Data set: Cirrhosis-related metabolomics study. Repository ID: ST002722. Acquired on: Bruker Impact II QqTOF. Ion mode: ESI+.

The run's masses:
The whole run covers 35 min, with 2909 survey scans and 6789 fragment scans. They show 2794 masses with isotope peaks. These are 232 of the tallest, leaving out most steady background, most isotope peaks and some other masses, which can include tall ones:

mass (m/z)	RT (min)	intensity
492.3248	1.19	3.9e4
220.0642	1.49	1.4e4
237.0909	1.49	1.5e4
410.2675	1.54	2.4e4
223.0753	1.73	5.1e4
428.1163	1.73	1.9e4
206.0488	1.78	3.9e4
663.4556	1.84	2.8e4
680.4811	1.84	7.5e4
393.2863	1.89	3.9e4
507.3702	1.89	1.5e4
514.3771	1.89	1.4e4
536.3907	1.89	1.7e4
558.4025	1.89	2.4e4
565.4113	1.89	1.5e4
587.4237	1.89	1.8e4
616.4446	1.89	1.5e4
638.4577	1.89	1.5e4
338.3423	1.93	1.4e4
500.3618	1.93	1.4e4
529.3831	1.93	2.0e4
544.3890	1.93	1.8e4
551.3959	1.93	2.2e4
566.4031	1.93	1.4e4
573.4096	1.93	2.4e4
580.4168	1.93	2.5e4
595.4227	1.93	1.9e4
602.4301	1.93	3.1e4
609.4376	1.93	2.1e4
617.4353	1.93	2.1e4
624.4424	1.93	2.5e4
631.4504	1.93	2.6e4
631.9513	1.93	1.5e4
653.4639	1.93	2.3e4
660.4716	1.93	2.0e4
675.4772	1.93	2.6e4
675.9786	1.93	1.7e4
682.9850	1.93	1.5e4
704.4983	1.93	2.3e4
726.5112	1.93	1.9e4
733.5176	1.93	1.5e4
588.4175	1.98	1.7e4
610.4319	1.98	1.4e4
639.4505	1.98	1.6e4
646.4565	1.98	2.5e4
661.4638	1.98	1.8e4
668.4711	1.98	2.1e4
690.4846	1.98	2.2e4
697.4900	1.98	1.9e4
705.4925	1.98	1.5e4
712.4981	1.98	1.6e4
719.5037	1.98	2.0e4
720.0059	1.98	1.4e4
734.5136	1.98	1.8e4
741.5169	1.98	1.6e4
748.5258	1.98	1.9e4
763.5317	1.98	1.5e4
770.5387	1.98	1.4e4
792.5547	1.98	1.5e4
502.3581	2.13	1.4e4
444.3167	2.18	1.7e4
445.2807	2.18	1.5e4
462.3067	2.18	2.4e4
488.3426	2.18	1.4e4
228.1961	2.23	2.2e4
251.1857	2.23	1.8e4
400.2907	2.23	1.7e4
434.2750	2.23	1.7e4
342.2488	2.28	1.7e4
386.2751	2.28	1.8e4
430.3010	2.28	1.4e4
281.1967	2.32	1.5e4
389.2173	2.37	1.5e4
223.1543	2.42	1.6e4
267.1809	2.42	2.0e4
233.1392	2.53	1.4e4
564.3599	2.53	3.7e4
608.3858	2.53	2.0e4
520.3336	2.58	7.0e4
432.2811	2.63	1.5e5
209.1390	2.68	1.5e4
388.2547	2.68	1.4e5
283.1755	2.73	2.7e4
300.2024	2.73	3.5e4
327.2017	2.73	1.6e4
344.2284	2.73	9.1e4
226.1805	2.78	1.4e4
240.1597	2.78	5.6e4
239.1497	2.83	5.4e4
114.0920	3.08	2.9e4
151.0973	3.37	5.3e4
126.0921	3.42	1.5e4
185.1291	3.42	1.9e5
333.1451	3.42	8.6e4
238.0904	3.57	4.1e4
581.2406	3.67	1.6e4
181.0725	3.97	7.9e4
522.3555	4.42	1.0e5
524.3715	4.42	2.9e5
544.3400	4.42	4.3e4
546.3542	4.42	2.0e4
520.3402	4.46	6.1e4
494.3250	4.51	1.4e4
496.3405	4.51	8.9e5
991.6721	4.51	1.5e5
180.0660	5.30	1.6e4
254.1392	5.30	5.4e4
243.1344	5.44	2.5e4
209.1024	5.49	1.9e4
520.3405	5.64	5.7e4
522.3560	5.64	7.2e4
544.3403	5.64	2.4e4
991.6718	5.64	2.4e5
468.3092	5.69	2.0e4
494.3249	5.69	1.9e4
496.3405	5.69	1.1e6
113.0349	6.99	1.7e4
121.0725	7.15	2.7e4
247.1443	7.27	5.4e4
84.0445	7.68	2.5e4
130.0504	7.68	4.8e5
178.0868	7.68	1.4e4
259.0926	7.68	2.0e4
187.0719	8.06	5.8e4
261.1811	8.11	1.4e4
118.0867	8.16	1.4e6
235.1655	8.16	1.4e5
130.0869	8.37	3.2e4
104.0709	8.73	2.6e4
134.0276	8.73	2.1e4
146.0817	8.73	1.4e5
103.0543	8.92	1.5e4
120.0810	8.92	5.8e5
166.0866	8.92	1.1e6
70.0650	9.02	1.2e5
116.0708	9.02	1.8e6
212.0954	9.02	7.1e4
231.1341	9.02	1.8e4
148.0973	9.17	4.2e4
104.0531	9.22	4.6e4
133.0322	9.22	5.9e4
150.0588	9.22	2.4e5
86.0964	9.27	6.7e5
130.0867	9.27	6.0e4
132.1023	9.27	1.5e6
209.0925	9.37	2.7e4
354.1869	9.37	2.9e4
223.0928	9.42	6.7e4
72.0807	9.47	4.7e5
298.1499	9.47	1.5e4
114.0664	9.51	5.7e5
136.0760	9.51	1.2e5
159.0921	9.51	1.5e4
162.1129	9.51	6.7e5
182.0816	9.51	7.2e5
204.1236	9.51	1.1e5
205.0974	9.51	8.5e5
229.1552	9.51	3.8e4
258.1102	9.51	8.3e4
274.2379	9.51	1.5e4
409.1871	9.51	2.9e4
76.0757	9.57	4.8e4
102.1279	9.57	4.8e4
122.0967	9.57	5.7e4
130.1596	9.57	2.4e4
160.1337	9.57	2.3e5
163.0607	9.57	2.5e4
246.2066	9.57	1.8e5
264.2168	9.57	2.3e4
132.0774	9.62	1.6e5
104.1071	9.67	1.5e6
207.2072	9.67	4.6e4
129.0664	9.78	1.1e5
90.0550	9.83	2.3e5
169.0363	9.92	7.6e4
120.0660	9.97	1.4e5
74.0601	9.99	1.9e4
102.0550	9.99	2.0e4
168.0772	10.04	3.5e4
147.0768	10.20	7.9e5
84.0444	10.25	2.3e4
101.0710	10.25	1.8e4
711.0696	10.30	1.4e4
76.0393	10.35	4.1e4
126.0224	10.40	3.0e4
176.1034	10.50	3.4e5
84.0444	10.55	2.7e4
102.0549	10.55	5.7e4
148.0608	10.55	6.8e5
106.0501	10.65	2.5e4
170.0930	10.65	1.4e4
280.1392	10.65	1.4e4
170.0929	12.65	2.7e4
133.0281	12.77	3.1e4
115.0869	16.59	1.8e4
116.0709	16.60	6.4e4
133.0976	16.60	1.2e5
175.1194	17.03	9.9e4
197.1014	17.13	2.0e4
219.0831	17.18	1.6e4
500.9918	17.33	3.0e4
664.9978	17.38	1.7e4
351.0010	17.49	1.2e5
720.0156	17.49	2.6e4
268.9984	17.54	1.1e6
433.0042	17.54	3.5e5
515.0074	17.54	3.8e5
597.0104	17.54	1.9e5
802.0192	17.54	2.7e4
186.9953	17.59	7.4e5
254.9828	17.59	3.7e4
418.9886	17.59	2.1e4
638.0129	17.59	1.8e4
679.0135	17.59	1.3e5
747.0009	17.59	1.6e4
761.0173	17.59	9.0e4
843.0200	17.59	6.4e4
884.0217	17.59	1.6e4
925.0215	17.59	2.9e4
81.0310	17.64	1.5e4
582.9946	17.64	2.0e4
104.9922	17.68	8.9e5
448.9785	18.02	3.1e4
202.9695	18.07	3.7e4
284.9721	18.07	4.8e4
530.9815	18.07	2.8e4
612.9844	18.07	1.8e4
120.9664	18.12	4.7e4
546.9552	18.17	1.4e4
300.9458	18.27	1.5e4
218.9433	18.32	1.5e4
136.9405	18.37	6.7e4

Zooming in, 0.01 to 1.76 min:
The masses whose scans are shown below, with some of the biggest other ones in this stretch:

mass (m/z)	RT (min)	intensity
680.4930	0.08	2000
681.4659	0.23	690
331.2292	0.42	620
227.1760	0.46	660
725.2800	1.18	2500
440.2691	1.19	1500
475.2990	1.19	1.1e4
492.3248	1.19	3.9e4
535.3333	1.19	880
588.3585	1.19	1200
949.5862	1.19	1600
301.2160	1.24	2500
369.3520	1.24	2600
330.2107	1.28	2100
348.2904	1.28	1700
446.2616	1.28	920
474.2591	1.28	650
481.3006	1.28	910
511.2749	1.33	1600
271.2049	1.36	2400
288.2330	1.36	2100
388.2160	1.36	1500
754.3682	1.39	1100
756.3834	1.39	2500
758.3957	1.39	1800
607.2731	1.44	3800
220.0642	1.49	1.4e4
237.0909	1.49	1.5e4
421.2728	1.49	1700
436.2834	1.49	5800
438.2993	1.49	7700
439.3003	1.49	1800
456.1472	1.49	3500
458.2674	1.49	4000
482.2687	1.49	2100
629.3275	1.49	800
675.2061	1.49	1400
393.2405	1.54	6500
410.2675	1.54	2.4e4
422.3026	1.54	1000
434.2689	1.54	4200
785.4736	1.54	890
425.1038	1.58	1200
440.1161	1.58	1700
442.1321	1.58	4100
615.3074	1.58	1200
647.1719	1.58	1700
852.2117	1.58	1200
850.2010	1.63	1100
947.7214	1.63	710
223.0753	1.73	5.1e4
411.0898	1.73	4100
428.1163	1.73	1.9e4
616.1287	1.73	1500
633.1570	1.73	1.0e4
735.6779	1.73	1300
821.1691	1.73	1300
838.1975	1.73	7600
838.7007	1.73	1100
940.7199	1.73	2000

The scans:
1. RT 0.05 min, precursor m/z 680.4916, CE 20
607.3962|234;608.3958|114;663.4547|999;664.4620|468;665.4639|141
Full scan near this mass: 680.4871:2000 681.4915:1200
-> Tentatively Tris(2,4-di-tert-butylphenyl)phosphate, CC(C)(C)c1ccc(OP(=O)(Oc2ccc(C(C)(C)C)cc2C(C)(C)C)Oc2ccc(C(C)(C)C)cc2C(C)(C)C)c(C(C)(C)C)c1 or a related isomer (C42H63O4P, [M+NH4]+). Confidence 0.67.
Peak assignments:
663.4547 = C42H64O4P+ (NH3 lost)
607.3962 = C38H56O4P+ (C4H11N lost)
Chance of each structure for C42H63O4P [M+NH4]+:
Tris(2,4-di-tert-butylphenyl)phosphate, CC(C)(C)c1ccc(OP(=O)(Oc2ccc(C(C)(C)C)cc2C(C)(C)C)Oc2ccc(C(C)(C)C)cc2C(C)(C)C)c(C(C)(C)C)c1, p=33%
other, p=67%

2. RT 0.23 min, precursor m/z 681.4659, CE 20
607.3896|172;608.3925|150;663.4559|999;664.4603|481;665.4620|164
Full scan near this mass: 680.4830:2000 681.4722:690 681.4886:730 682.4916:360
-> Mass differences fit H2O to 663.4559. Tentative formulas, best first: C38H65O10+, score 0.24. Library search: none. The spectrum may be mixed.

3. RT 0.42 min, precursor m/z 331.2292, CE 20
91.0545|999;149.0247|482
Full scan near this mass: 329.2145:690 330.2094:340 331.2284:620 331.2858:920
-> The ion is C21H31O3+. Confidence 0.95. The spectrum may be mixed.
Peak assignments:
149.0247 = C8H5O3+
91.0545 = C7H7+

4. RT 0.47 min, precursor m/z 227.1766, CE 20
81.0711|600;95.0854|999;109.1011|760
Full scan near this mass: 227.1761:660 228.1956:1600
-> Tentative composition C12H23N2O2+. Confidence 0.75.
Peak assignments:
109.1011 = C8H13+
95.0854 = C7H11+
81.0711 = C6H9+

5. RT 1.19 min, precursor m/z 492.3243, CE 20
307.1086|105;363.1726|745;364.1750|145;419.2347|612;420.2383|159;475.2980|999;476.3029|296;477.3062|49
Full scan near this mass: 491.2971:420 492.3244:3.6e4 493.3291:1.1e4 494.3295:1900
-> [M+NH4]+ of C28H43O4P, probably bis(2,4-ditert-butylphenyl) hydrogen phosphate, CC(C)(C)c1ccc(OP(=O)(O)Oc2ccc(C(C)(C)C)cc2C(C)(C)C)c(C(C)(C)C)c1. Confidence 0.71.
Peak assignments:
475.2980 = C28H44O4P+ (NH3 lost)
419.2347 = C24H36O4P+ (C4H11N lost)
363.1726 = C20H28O4P+
307.1086 = C16H20O4P+
Chance of each structure for C28H43O4P [M+NH4]+:
bis(2,4-ditert-butylphenyl) hydrogen phosphate, CC(C)(C)c1ccc(OP(=O)(O)Oc2ccc(C(C)(C)C)cc2C(C)(C)C)c(C(C)(C)C)c1, p=71%
other, p=29%

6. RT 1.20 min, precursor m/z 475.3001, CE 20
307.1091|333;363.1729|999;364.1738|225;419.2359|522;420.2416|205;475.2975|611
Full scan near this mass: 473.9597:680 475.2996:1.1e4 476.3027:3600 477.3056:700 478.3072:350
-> Appears at about the same time as scan 5, and the two masses fit one molecule, C28H43O4P, as [M+NH4]+ there and [M+H]+ here. Tentatively bis(2,4-ditert-butylphenyl) hydrogen phosphate, CC(C)(C)c1ccc(OP(=O)(O)Oc2ccc(C(C)(C)C)cc2C(C)(C)C)c(C(C)(C)C)c1 (C28H43O4P, [M+H]+). Confidence 0.56.
Peak assignments:
475.2975 = precursor
419.2359 = C24H36O4P+ (C4H8 lost)
363.1729 = C20H28O4P+
307.1091 = C16H20O4P+
Chance of each structure for C28H43O4P [M+H]+:
bis(2,4-ditert-butylphenyl) hydrogen phosphate, CC(C)(C)c1ccc(OP(=O)(O)Oc2ccc(C(C)(C)C)cc2C(C)(C)C)c(C(C)(C)C)c1, p=56%
other, p=44%

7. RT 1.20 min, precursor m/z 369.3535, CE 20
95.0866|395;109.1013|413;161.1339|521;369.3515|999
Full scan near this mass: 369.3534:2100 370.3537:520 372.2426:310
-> Tentatively 5-beta-cholestan-3-beta,6-beta-diol, CC(C)CCCC(C)C1CCC2C3CC(O)C4CC(O)CCC4(C)C3CCC12C or a related isomer (C27H48O2, [M+H-2H2O]+). This scan alone may not settle the call. Confidence 0.65.
Peak assignments:
369.3515 = precursor
161.1339 = C12H17+
109.1013 = C8H13+
95.0866 = C7H11+

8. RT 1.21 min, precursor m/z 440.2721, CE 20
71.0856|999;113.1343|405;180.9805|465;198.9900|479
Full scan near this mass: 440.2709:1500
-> The ion is C20H42NO7S+. Confidence 0.93.
Peak assignments:
180.9805 = C4H5O6S+
113.1343 = C8H17+
71.0856 = C5H11+

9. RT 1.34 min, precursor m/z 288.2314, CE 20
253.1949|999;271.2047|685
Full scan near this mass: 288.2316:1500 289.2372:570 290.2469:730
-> The ion is C19H30NO+. Confidence 0.98.
Peak assignments:
271.2047 = C19H27O+ (NH3 lost)
253.1949 = C19H25+ (H2O + NH3 lost)

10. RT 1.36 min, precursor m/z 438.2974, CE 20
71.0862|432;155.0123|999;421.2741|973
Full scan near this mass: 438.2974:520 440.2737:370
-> The ion is C21H45NO6P+. This scan alone may not settle the call. Confidence 0.97.
Peak assignments:
421.2741 = C21H42O6P+ (NH3 lost)
71.0862 = C5H11+
Chance of each structure for C21H41O6P [M+NH4]+:
CPA(18:0/0:0), CCCCCCCCCCCCCCCCCC(=O)OCC1COP(=O)(O)O1, p=41%
CCCCCCCC=CCCCCCCCCC1OCC(COP(=O)(O)O)O1, p=3%
other, p=56%

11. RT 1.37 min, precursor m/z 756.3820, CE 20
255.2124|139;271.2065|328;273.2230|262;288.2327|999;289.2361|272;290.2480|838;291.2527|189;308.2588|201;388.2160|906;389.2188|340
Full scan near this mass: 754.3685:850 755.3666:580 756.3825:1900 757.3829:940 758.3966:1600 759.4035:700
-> Tentative formulas, best first: C37H58NO15+, score 0.25. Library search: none.

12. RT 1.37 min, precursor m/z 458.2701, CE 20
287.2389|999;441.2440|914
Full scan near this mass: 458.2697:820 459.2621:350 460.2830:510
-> Tentative composition C21H42NNaO6P+. This ion alone may not settle the call. Confidence 0.77.
Peak assignments:
441.2440 = C21H39NaO6P+ (NH3 lost)
287.2389 = C20H31O+

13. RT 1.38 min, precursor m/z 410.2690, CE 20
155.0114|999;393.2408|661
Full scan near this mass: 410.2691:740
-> Tentative composition C19H41NO6P+. Confidence 0.62.
Peak assignments:
393.2408 = C19H38O6P+ (NH3 lost)
Chance of each structure for C19H37O6P [M+NH4]+:
CPA(16:0/0:0), CCCCCCCCCCCCCCCC(=O)OCC1COP(=O)(O)O1, p=37%
other, p=63%

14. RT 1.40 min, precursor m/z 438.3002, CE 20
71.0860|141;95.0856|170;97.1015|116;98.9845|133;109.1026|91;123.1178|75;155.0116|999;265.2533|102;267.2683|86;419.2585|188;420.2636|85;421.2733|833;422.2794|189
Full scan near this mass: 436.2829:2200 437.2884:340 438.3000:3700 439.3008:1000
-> The ion is C21H45NO6P+. Confidence 0.99.
Peak assignments:
421.2733 = C21H42O6P+ (NH3 lost)
267.2683 = C18H35O+
265.2533 = C18H33O+
123.1178 = C9H15+
109.1026 = C8H13+
98.9845 = H4O4P+
97.1015 = C7H13+
95.0856 = C7H11+
71.0860 = C5H11+
Chance of each structure for C21H41O6P [M+NH4]+:
CPA(18:0/0:0), CCCCCCCCCCCCCCCCCC(=O)OCC1COP(=O)(O)O1, p=45%
CCCCCCCC=CCCCCCCCCC1OCC(COP(=O)(O)O)O1, p=3%
other, p=52%

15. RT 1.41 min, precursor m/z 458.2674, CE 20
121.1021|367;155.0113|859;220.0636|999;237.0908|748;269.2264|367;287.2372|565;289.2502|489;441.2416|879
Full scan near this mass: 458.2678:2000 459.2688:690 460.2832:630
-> Tentative composition C21H42NNaO6P+. This ion alone may not settle the call. Confidence 0.80.
Peak assignments:
441.2416 = C21H39NaO6P+ (NH3 lost)
121.1021 = C9H13+

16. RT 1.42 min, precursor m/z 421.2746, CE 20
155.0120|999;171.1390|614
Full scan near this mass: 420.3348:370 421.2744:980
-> Comes out with scan 10, which has this ion among its fragments, so it may be a piece formed before the scan. Without that clue: The ion is C21H42O6P+. This scan alone may not settle the call.

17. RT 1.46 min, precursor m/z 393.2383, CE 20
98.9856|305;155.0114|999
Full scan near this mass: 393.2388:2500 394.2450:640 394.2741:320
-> Comes out with scan 13, and the two masses fit one molecule, C19H37O6P, as [M+NH4]+ there and [M+H]+ here. The ion is then C19H38O6P+.
Peak assignments:
98.9856 = H4O4P+

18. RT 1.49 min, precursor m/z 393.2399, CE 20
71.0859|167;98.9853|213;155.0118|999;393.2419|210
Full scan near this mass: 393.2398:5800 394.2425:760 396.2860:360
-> Comes out with scan 13, and together they fit one molecule, C19H37O6P, as [M+NH4]+ there and [M+H]+ here. The ion is then C19H38O6P+.
Peak assignments:
393.2419 = precursor
98.9853 = H4O4P+
71.0859 = C5H11+
Chance of each structure for C19H37O6P [M+H]+:
CPA(16:0/0:0), CCCCCCCCCCCCCCCC(=O)OCC1COP(=O)(O)O1, p=44%
O=P(O)(O)OCC1COC2(CCCCCCCCCCCCCCC2)O1, p=5%
other, p=51%

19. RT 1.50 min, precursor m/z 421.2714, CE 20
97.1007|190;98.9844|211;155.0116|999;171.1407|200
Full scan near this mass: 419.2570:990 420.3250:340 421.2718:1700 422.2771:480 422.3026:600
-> Elutes with scan 10, whose fragments include this mass, so it may be a piece formed before the scan. Going by this scan only: A weak lead: LPA O-18:2, C21H41O6P, [M+H]+. Confidence 0.52.
Peak assignments:
98.9844 = H4O4P+
97.1007 = C7H13+

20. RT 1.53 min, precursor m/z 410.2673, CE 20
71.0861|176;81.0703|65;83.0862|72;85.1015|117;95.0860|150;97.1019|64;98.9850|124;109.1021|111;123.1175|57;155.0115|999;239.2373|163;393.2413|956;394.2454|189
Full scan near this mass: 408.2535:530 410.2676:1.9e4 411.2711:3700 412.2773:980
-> Appears at about the same time as scan 18, and the two masses fit one molecule, C19H37O6P, as [M+H]+ there and [M+NH4]+ here. Tentatively CPA(16:0/0:0), CCCCCCCCCCCCCCCC(=O)OCC1COP(=O)(O)O1 or a related isomer (C19H37O6P, [M+NH4]+). Confidence 0.69.
Peak assignments:
393.2413 = C19H38O6P+ (NH3 lost)
239.2373 = C16H31O+
123.1175 = C9H15+
109.1021 = C8H13+
98.9850 = H4O4P+
97.1019 = C7H13+
95.0860 = C7H11+
85.1015 = C6H13+
83.0862 = C6H11+
81.0703 = C6H9+
71.0861 = C5H11+

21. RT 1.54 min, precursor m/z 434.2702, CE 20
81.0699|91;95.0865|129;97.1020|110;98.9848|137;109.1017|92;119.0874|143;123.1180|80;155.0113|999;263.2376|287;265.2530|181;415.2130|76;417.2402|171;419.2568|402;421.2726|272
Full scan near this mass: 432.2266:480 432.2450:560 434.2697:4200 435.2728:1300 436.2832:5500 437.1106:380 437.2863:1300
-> Tentative composition C21H41NO6P+. This ion alone may not settle the call. Confidence 0.73.
Peak assignments:
417.2402 = C21H38O6P+ (NH3 lost)
265.2530 = C18H33O+
263.2376 = C18H31O+
123.1180 = C9H15+
119.0874 = C9H11+
109.1017 = C8H13+
98.9848 = H4O4P+
97.1020 = C7H13+
95.0865 = C7H11+
81.0699 = C6H9+

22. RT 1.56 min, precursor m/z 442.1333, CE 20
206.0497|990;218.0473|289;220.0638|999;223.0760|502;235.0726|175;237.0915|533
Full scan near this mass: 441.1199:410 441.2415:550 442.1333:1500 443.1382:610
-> Tentative formulas, best first: C26H21ClN3O2+, score 0.14. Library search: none.

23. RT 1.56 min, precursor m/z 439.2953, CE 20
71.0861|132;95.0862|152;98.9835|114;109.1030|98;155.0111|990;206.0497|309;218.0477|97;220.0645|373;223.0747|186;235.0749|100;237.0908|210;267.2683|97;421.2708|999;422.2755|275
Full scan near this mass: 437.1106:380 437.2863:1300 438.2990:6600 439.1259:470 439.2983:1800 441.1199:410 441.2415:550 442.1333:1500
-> Small ions: 109.1030 C8H13+, 71.0861 C5H11+. No confident formula. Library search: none.

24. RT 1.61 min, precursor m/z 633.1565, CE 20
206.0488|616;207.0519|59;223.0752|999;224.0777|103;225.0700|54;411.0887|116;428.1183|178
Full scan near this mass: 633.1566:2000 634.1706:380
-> Tentative formulas, best first: C28H29N2O15+, score 0.08. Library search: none.

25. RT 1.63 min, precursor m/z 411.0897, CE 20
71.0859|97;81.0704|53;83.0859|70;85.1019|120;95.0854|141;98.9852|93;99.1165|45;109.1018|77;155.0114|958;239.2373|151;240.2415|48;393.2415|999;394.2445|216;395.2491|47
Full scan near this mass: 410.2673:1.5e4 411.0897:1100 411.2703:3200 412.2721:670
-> Small ions: 85.1019 C6H13+, 83.0859 C6H11+, 71.0859 C5H11+. No confident formula. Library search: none. The spectrum may be mixed.

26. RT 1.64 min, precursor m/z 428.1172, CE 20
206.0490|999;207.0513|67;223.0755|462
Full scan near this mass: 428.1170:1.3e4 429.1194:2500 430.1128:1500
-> Tentative formulas, best first: C22H22NO6S+, score 0.31. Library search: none.

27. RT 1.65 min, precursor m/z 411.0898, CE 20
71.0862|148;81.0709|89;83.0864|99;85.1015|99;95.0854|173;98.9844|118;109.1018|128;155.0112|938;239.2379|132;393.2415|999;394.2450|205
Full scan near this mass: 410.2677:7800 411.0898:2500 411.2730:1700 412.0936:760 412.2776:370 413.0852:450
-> Small ions: 85.1015 C6H13+, 83.0864 C6H11+, 81.0709 C6H9+, 71.0862 C5H11+. No confident formula. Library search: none.

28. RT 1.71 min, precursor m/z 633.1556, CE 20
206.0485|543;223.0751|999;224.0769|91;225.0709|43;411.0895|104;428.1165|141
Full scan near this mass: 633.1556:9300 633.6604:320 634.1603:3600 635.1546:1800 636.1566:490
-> Tentative formulas, best first: C21H34N2O18P+, score 0.11. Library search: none.

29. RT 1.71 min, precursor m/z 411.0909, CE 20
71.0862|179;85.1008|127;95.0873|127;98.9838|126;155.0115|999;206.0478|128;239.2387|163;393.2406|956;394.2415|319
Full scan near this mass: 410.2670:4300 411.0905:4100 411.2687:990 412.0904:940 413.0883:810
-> Small ions: 95.0873 C7H11+, 85.1008 C6H13+, 71.0862 C5H11+. No confident formula. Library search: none.

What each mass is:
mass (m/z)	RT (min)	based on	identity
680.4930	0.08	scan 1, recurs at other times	tentatively Tris(2,4-di-tert-butylphenyl)phosphate or an isomer, C42H63O4P [M+NH4]+, usually a lab contaminant (perhaps background, or a peak's tail)
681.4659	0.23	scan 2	unlabelled
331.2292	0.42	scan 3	C21H31O3+ (the spectrum may be mixed)
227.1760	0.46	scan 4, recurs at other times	tentatively C12H23N2O2+ (perhaps background, or a peak's tail)
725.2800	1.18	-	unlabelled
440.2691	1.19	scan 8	C20H42NO7S+
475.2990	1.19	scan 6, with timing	probably [M+H]+ of the molecule that gives 492.3248 (C28H43O4P), usually a lab contaminant
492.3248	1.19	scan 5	likely bis(2,4-ditert-butylphenyl) hydrogen phosphate, C28H43O4P [M+NH4]+, usually a lab contaminant
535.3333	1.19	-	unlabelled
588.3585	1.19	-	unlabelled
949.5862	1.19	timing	probably [2M+H]+ of the molecule that gives 492.3248 (C28H43O4P), usually a lab contaminant
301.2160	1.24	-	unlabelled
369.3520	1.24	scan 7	tentatively 5-beta-cholestan-3-beta,6-beta-diol or an isomer, C27H48O2 [M+H-2H2O]+
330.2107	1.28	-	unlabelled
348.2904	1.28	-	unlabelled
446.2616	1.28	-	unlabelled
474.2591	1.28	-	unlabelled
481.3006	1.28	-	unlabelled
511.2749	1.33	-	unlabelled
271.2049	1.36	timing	probably an in-source fragment of the molecule that gives 288.2330 (C19H30NO+)
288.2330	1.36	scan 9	C19H30NO+
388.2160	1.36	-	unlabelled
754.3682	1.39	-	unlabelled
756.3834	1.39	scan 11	unlabelled
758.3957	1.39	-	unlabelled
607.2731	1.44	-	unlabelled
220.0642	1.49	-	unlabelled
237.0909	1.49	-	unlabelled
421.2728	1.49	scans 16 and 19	tentatively LPA O-18:2, C21H41O6P [M+H]+
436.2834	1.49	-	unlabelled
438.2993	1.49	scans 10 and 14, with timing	probably [M+NH4]+ of the molecule that gives 421.2728 (tentatively LPA O-18:2)
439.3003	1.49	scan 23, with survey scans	probably an isotope peak of 438.2993
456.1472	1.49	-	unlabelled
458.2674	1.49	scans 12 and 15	tentatively C21H42NNaO6P+
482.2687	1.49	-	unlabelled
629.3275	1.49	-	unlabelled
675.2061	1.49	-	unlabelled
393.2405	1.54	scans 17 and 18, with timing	probably [M+H]+ of the molecule that gives 410.2675 (tentatively CPA(16:0/0:0) or an isomer)
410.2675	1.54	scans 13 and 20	tentatively CPA(16:0/0:0) or an isomer, C19H37O6P [M+NH4]+
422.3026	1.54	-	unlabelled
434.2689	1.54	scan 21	tentatively C21H41NO6P+
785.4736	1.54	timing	probably [2M+H]+ of the molecule that gives 410.2675 (tentatively CPA(16:0/0:0) or an isomer)
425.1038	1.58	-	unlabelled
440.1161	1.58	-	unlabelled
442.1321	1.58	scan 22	unlabelled
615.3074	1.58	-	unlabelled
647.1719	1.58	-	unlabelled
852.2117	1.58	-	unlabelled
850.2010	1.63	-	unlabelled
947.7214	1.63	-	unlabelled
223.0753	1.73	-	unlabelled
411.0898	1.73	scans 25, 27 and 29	unlabelled
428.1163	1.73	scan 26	unlabelled
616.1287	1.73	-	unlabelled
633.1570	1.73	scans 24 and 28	unlabelled
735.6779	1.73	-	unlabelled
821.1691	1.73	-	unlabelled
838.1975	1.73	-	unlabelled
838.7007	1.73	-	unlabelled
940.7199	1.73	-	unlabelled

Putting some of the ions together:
- At 1.19 min, 3 masses probably come from one molecule, likely bis(2,4-ditert-butylphenyl) hydrogen phosphate (C28H43O4P), usually a lab contaminant: 492.3248 [M+NH4]+, 475.2990 [M+H]+ and 949.5862 [2M+H]+.
- At 1.49 min, 2 masses probably come from one molecule, tentatively LPA O-18:2 (C21H41O6P): 421.2728 [M+H]+ and 438.2993 [M+NH4]+.
- At 1.54 min, 3 masses probably come from one molecule, tentatively CPA(16:0/0:0) or an isomer (C19H37O6P): 410.2675 [M+NH4]+, 393.2405 [M+H]+ and 785.4736 [2M+H]+.